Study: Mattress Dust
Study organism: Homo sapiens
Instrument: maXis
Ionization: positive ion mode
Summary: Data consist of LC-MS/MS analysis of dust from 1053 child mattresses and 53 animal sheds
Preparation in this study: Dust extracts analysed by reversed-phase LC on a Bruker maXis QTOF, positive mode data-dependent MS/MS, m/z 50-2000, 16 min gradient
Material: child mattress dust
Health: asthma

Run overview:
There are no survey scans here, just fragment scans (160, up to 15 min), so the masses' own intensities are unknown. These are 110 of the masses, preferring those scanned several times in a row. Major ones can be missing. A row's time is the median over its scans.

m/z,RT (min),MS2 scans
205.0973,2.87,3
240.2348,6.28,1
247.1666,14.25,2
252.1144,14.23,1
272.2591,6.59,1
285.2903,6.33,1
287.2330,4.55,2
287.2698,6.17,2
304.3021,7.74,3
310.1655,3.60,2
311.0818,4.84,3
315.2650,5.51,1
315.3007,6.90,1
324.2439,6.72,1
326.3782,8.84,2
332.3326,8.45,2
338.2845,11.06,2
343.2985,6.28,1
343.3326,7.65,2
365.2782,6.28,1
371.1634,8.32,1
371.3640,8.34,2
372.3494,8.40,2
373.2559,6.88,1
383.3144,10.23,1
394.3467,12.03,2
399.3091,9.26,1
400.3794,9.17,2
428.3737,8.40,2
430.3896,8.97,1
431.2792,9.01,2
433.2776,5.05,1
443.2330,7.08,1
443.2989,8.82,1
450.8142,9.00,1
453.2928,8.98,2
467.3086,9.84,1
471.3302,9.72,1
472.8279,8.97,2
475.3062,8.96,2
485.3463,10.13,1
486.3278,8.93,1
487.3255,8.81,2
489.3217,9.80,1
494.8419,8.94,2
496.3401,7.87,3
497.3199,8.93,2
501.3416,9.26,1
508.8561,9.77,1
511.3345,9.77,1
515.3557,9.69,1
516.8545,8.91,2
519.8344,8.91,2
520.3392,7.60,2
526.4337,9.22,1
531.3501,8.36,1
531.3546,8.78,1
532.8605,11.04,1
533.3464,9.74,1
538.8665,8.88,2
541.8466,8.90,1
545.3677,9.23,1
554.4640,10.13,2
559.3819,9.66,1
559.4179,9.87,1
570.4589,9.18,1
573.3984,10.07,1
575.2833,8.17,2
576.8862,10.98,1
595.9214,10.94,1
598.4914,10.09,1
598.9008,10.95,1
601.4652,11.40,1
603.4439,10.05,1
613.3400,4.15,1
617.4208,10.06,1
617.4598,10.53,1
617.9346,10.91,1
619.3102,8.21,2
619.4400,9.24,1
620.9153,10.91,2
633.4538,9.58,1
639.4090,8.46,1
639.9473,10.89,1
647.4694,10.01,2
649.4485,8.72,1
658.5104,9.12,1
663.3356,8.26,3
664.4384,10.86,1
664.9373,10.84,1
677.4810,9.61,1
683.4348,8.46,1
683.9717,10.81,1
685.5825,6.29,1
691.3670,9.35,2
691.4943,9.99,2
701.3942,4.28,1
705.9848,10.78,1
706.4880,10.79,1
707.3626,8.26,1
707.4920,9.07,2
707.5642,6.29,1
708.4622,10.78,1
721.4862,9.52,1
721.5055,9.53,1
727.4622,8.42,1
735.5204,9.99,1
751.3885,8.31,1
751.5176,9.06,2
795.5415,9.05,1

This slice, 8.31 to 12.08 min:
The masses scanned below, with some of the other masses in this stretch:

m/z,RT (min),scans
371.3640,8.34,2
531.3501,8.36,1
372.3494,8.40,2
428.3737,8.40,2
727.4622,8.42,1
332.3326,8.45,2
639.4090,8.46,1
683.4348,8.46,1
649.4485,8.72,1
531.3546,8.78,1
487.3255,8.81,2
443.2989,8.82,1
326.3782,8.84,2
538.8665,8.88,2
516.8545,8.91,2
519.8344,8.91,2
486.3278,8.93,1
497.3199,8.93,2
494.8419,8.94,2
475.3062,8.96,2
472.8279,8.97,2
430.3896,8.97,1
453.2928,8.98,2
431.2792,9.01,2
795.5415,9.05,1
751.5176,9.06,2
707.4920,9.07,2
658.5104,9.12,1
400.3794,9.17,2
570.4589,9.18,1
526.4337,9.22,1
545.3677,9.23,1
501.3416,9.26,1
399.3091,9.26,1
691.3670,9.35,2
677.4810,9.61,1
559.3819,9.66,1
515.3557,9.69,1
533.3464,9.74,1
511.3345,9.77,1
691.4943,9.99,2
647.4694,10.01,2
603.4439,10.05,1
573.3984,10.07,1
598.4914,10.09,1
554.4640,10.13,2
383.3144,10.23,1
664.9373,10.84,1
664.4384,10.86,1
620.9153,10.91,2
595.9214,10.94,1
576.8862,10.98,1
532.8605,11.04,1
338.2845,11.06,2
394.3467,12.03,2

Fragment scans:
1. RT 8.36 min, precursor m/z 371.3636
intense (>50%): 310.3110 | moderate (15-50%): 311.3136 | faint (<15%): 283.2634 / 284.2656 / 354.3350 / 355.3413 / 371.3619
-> Ion C22H47N2O2+, likely [M+H]+ of C22H46N2O2; structure open.
Peaks:
283.2634 C18H35O2+
310.3110 C20H40NO+
354.3350 C22H44NO2+
371.3619 precursor

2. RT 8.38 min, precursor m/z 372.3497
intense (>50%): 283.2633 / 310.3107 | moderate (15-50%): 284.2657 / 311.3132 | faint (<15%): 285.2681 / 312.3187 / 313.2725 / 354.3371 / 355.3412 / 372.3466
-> Ion C22H46NO3+, likely [M+H]+ of C22H45NO3; structure open.
Peaks:
283.2633 C18H35O2+
310.3107 C20H40NO+
354.3371 C22H44NO2+
372.3466 precursor
Possible structures for C22H46NO3 [M]+ (probability):
2-hexadecanoyloxyethyl-(2-hydroxyethyl)-dimethylazanium, CCCCCCCCCCCCCCCC(=O)OCC[N+](C)(C)CCO: 11%
not listed: 89%

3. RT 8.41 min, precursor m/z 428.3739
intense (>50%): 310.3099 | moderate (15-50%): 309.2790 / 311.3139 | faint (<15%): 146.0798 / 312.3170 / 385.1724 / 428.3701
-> The ion is C25H50NO4+.
Peaks:
309.2790 C20H37O2+
310.3099 C20H40NO+
428.3701 precursor
Possible structures for C25H50NO4 [M]+ (probability):
CCCCCCCCC=CCCCCCCCC(=O)OCC[N+](C)(CCO)CCO: 19%
not listed: 81%

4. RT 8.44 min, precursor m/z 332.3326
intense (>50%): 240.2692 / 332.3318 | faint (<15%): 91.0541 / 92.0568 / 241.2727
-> Benzyl-dimethyl-tetradecylammonium, CCCCCCCCCCCCCC[N+](C)(C)Cc1ccccc1 or a close isomer (C23H42N, [M]+).
Peaks:
91.0541 C7H7+
240.2692 C16H34N+
332.3318 precursor

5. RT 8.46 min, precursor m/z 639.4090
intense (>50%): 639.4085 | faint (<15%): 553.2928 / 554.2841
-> Tentatively Nonoxynol-9, CCCCCCCCCc1ccc(OCCOCCOCCOCCOCCOCCOCCOCCOCCO)cc1 (C33H60O10, [M+Na]+). This scan alone may not settle the call.
Peaks:
553.2928 C27H46NaO10+
639.4085 precursor
Possible structures for C33H60O10 [M+Na]+ (probability):
Nonoxynol-9, CCCCCCCCCc1ccc(OCCOCCOCCOCCOCCOCCOCCOCCOCCO)cc1: 55%
CCCCCCCCCc1ccccc1OCCOCCOCCOCCOCCOCCOCCOCCOCCO: 3%
not listed: 42%

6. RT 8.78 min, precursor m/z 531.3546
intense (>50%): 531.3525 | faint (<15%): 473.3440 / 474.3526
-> Likely CCCCCCCCCCCCOCCOCCOCCOCCOCCOCCOCC(=O)O or a close isomer (C26H52O9, [M+Na]+).

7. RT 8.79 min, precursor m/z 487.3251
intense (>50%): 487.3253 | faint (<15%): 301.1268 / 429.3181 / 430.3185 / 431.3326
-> Likely 3,6,9,12,15,18-Hexaoxatriacontanoic acid, CCCCCCCCCCCCOCCOCCOCCOCCOCCOCC(=O)O or a close isomer (C24H48O8, [M+Na]+). This scan alone may not settle the call.
Peaks:
301.1268 C12H22NaO7+
487.3253 precursor

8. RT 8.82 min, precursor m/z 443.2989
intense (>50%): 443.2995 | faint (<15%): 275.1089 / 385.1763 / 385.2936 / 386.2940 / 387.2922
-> Likely 3,6,9,12,15-Pentaoxaheptacosanoicacid, CCCCCCCCCCCCOCCOCCOCCOCCOCC(=O)O or a close isomer (C22H44O7, [M+Na]+). Class: Carboxylic acids and derivatives.
Peaks:
275.1089 C10H20NaO7+
443.2995 precursor

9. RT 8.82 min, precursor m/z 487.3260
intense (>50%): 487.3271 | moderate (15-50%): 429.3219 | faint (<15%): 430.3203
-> Likely 3,6,9,12,15,18-Hexaoxatriacontanoic acid, CCCCCCCCCCCCOCCOCCOCCOCCOCCOCC(=O)O or a close isomer (C24H48O8, [M+Na]+). Class: Carboxylic acids and derivatives.

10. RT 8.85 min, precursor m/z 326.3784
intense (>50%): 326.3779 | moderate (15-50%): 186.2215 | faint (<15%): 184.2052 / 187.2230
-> [M]+ of C22H48N; a weak lead is Didecyl-dimethylammonium, CCCCCCCCCC[N+](C)(C)CCCCCCCCCC or something close to it. Class: Organonitrogen compounds.
Peaks:
184.2052 C12H26N+
186.2215 C12H28N+
326.3779 precursor

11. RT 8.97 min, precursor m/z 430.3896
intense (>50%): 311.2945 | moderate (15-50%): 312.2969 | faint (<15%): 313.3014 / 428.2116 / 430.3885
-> [M]+ of C25H52NO4; a weak lead is bis(2-hydroxyethyl)-methyl-(2-octadecanoyloxyethyl)azanium, CCCCCCCCCCCCCCCCCC(=O)OCC[N+](C)(CCO)CCO or something close to it.
Peaks:
311.2945 C20H39O2+
430.3885 precursor

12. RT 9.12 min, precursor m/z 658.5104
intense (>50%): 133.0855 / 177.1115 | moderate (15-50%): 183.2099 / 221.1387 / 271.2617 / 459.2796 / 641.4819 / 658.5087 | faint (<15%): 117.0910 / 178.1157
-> [M+NH4]+ of C33H68O11; a weak lead is C13-Alcohol-10-ethoxylate, CCCCCCCCCCCCCOCCOCCOCCOCCOCCOCCOCCOCCOCCOCCO or something close to it.
Peaks:
117.0910 C6H13O2+
133.0855 C6H13O3+
177.1115 C8H17O4+
183.2099 C13H27+
221.1387 C10H21O5+
271.2617 C17H35O2+
459.2796 C20H43O11+
641.4819 C33H69O11+
658.5087 precursor
Possible structures for C33H68O11 [M+NH4]+ (probability):
C13-Alcohol-10-ethoxylate, CCCCCCCCCCCCCOCCOCCOCCOCCOCCOCCOCCOCCOCCOCCO: 41%
CC(C)CCCCCCCCCCOCCOCCOCCOCCOCCOCCOCCOCCOCCOCCO: 4%
not listed: 55%

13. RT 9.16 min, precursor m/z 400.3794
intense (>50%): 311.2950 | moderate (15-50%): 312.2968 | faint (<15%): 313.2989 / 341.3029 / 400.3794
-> [M]+ of C24H50NO3; a weak lead is 2-hydroxyethyl-dimethyl-(2-octadecanoyloxyethyl)azanium, CCCCCCCCCCCCCCCCCC(=O)OCC[N+](C)(C)CCO or something close to it.
Peaks:
311.2950 C20H39O2+
400.3794 precursor

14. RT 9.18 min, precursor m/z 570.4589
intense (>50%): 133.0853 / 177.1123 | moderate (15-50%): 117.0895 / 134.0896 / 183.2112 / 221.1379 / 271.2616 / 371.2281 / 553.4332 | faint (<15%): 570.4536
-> Ion C29H64NO9+, likely [M+NH4]+ of C29H60O9; structure open.
Peaks:
117.0895 C6H13O2+
133.0853 C6H13O3+
177.1123 C8H17O4+
183.2112 C13H27+
221.1379 C10H21O5+
271.2616 C17H35O2+
371.2281 C16H35O9+
553.4332 C29H61O9+
570.4536 precursor
Possible structures for C29H60O9 [M+NH4]+ (probability):
CCCCCCCCCCCCCOCCOCCOCCOCCOCCOCCOCCOCCO: 28%
CC(C)CCCCCCCCCCOCCOCCOCCOCCOCCOCCOCCOCCO: 10%
not listed: 62%

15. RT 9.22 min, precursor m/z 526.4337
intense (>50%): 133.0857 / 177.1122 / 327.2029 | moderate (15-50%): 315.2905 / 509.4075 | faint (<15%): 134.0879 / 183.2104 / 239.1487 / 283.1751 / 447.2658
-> Ion C27H60NO8+, likely [M+NH4]+ of C27H56O8; structure open.
Peaks:
183.2104 C13H27+
239.1487 C10H23O6+
283.1751 C12H27O7+
327.2029 C14H31O8+
509.4075 C27H57O8+
Possible structures for C27H56O8 [M+NH4]+ (probability):
CCCCCCCCCCCCCOCCOCCOCCOCCOCCOCCOCCO: 23%
CC(C)CCCCCCCCCCOCCOCCOCCOCCOCCOCCOCCO: 15%
not listed: 62%

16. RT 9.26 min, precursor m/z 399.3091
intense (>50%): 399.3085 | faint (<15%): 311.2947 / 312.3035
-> [M+Na]+ of C21H44O5; a weak lead is 2-[2-[2-(2-tridecan-7-yloxyethoxy)ethoxy]ethoxy]ethanol, CCCCCCC(CCCCCC)OCCOCCOCCOCCO or something close to it. Class: Organooxygen compounds. This ion alone may not settle the call.
Peaks:
311.2947 C20H39O2+
399.3085 precursor

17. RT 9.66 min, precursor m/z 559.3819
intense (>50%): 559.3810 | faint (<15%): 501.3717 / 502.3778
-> The ion is C28H56NaO9+.

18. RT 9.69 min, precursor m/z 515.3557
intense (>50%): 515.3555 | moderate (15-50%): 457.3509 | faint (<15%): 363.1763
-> Ion formula probably C26H52NaO8+. This scan alone may not settle the call.

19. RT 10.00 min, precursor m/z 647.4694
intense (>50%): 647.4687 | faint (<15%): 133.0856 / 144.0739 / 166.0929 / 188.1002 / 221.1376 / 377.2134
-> Ion C33H68NaO10+, likely [M+Na]+ of C33H68O10; structure open. This scan alone may not settle the call.
Peaks:
133.0856 C6H13O3+
221.1376 C10H21O5+
377.2134 C16H34NaO8+
647.4687 precursor
Possible structures for C33H68O10 [M+Na]+ (probability):
CCCCCCCCCCCCCCCOCCOCCOCCOCCOCCOCCOCCOCCOCCO: 17%
CCCCCCCCCCCCOCC(C)OCC(C)OCC(C)OCCOCCOCCOCCOCCOCCO: 7%
CCCCCCCCCCCCCOCCOCCOCCOCCOCCOCCOCCOCCOCCOCC: 6%
not listed: 70%

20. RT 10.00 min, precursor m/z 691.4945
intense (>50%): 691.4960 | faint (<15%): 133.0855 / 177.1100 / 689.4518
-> Ion C35H72NaO11+, likely [M+Na]+ of C35H72O11; structure open. This ion alone may not settle the call.
Peaks:
133.0855 C6H13O3+
177.1100 C8H17O4+
691.4960 precursor

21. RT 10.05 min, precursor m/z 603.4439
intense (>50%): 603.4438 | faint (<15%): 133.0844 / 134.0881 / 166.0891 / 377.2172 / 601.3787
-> Ion formula probably C31H64NaO9+. This scan alone may not settle the call.

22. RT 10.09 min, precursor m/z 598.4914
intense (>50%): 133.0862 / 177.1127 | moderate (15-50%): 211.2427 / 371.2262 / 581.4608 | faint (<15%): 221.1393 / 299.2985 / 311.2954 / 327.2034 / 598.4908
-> [M+NH4]+ of C31H64O9; a weak lead is CCCCCCCCCCCCCCCOCCOCCOCCOCCOCCOCCOCCOCCO or something close to it.
Peaks:
211.2427 C15H31+
311.2954 C20H39O2+
327.2034 C14H31O8+
371.2262 C16H35O9+
581.4608 C31H65O9+
598.4908 precursor
Possible structures for C31H64O9 [M+NH4]+ (probability):
CCCCCCCCCCCCCCCOCCOCCOCCOCCOCCOCCOCCOCCO: 41%
not listed: 59%

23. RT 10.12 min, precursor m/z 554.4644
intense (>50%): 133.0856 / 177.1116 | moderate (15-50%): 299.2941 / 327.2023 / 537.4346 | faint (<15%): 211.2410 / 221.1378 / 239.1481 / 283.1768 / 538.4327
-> [M+NH4]+ of C29H60O8; a weak lead is CCCCCCCCCCCCCCCOCCOCCOCCOCCOCCOCCOCCO or something close to it.
Peaks:
211.2410 C15H31+
239.1481 C10H23O6+
283.1768 C12H27O7+
299.2941 C19H39O2+
327.2023 C14H31O8+
537.4346 C29H61O8+
538.4327 C28H60NO8+

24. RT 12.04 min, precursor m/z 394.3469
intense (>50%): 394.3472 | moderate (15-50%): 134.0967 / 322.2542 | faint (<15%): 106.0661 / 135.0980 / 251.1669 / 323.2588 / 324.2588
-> Neutral formula C28H43N ([M+H]+); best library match DODPA, SMILES CC(C)(C)CC(C)(C)c1ccc(Nc2ccc(C(C)(C)CC(C)(C)C)cc2)cc1.
Peaks:
134.0967 C9H12N+
322.2542 C23H32N+ (*C(C)(C)c1ccc(Nc2ccc(C(C)(C)CC(C)(C)C)cc2)cc1)
394.3472 precursor

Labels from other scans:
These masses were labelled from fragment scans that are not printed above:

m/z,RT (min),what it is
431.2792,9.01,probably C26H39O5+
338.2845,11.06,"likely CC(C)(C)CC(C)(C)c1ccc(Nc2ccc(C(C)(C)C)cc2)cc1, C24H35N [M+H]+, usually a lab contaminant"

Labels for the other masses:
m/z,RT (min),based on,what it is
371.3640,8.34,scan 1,probably C22H46N2O2 [M+H]+
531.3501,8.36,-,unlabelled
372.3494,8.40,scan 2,probably C22H45NO3 [M+H]+
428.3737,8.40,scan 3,C25H50NO4+
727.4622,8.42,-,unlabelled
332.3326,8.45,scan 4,"Benzyl-dimethyl-tetradecylammonium or an isomer, C23H42N [M]+, usually a lab contaminant"
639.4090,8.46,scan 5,"tentatively Nonoxynol-9, C33H60O10 [M+Na]+, usually a lab contaminant"
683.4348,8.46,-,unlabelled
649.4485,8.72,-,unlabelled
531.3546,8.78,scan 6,"likely CCCCCCCCCCCCOCCOCCOCCOCCOCCOCCOCC(=O)O or an isomer, C26H52O9 [M+Na]+, usually a lab contaminant"
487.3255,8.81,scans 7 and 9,"likely 3,6,9,12,15,18-Hexaoxatriacontanoic acid or an isomer, C24H48O8 [M+Na]+, usually a lab contaminant"
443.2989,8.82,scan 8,"likely 3,6,9,12,15-Pentaoxaheptacosanoicacid or an isomer, C22H44O7 [M+Na]+, usually a lab contaminant"
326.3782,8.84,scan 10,"tentatively Didecyl-dimethylammonium or an isomer, C22H48N [M]+, usually a lab contaminant"
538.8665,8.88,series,"likely a PEG-type polymer or detergent, in a series 44.026 Da apart in neutral mass"
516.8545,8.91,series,"likely a PEG-type polymer or detergent, in a series 44.026 Da apart in neutral mass"
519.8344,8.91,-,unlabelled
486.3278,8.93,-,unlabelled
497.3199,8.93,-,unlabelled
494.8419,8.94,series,"likely a PEG-type polymer or detergent, in a series 44.026 Da apart in neutral mass"
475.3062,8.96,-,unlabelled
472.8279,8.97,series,"likely a PEG-type polymer or detergent, in a series 44.026 Da apart in neutral mass"
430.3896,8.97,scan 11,"tentatively bis(2-hydroxyethyl)-methyl-(2-octadecanoyloxyethyl)azanium or an isomer, C25H52NO4 [M]+, usually a lab contaminant"
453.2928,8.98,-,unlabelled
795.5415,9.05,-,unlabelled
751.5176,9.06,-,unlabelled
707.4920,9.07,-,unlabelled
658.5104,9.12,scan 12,"tentatively C13-Alcohol-10-ethoxylate or an isomer, C33H68O11 [M+NH4]+, usually a lab contaminant"
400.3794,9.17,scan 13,"tentatively 2-hydroxyethyl-dimethyl-(2-octadecanoyloxyethyl)azanium or an isomer, C24H50NO3 [M]+, usually a lab contaminant"
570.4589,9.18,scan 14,probably C29H60O9 [M+NH4]+
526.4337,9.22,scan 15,probably C27H56O8 [M+NH4]+
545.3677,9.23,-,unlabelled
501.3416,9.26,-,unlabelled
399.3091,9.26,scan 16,"tentatively 2-[2-[2-(2-tridecan-7-yloxyethoxy)ethoxy]ethoxy]ethanol or an isomer, C21H44O5 [M+Na]+, usually a lab contaminant"
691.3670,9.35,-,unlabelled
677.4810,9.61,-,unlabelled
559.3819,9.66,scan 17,probably C28H56NaO9+
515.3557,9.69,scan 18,tentatively C26H52NaO8+
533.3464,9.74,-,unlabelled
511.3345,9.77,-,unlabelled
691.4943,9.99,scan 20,probably C35H72O11 [M+Na]+
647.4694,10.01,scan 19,probably C33H68O10 [M+Na]+
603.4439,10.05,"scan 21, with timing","probably [M+Na]+ of the molecule that gives 598.4914 (tentatively CCCCCCCCCCCCCCCOCCOCCOCCOCCOCCOCCOCCOCCO or an isomer), usually a lab contaminant"
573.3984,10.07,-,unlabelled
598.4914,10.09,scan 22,"tentatively CCCCCCCCCCCCCCCOCCOCCOCCOCCOCCOCCOCCOCCO or an isomer, C31H64O9 [M+NH4]+, usually a lab contaminant"
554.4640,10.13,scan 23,"tentatively CCCCCCCCCCCCCCCOCCOCCOCCOCCOCCOCCOCCO or an isomer, C29H60O8 [M+NH4]+, usually a lab contaminant"
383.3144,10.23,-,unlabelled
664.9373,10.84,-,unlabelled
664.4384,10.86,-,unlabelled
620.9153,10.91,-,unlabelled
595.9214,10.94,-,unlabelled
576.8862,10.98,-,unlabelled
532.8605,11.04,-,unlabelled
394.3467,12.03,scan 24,"putatively DODPA, C28H43N [M+H]+, usually a lab contaminant"

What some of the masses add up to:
- At 10.09 min, 2 masses probably come from one molecule, tentatively CCCCCCCCCCCCCCCOCCOCCOCCOCCOCCOCCOCCOCCO or an isomer (C31H64O9), usually a lab contaminant: 598.4914 [M+NH4]+ and 603.4439 [M+Na]+.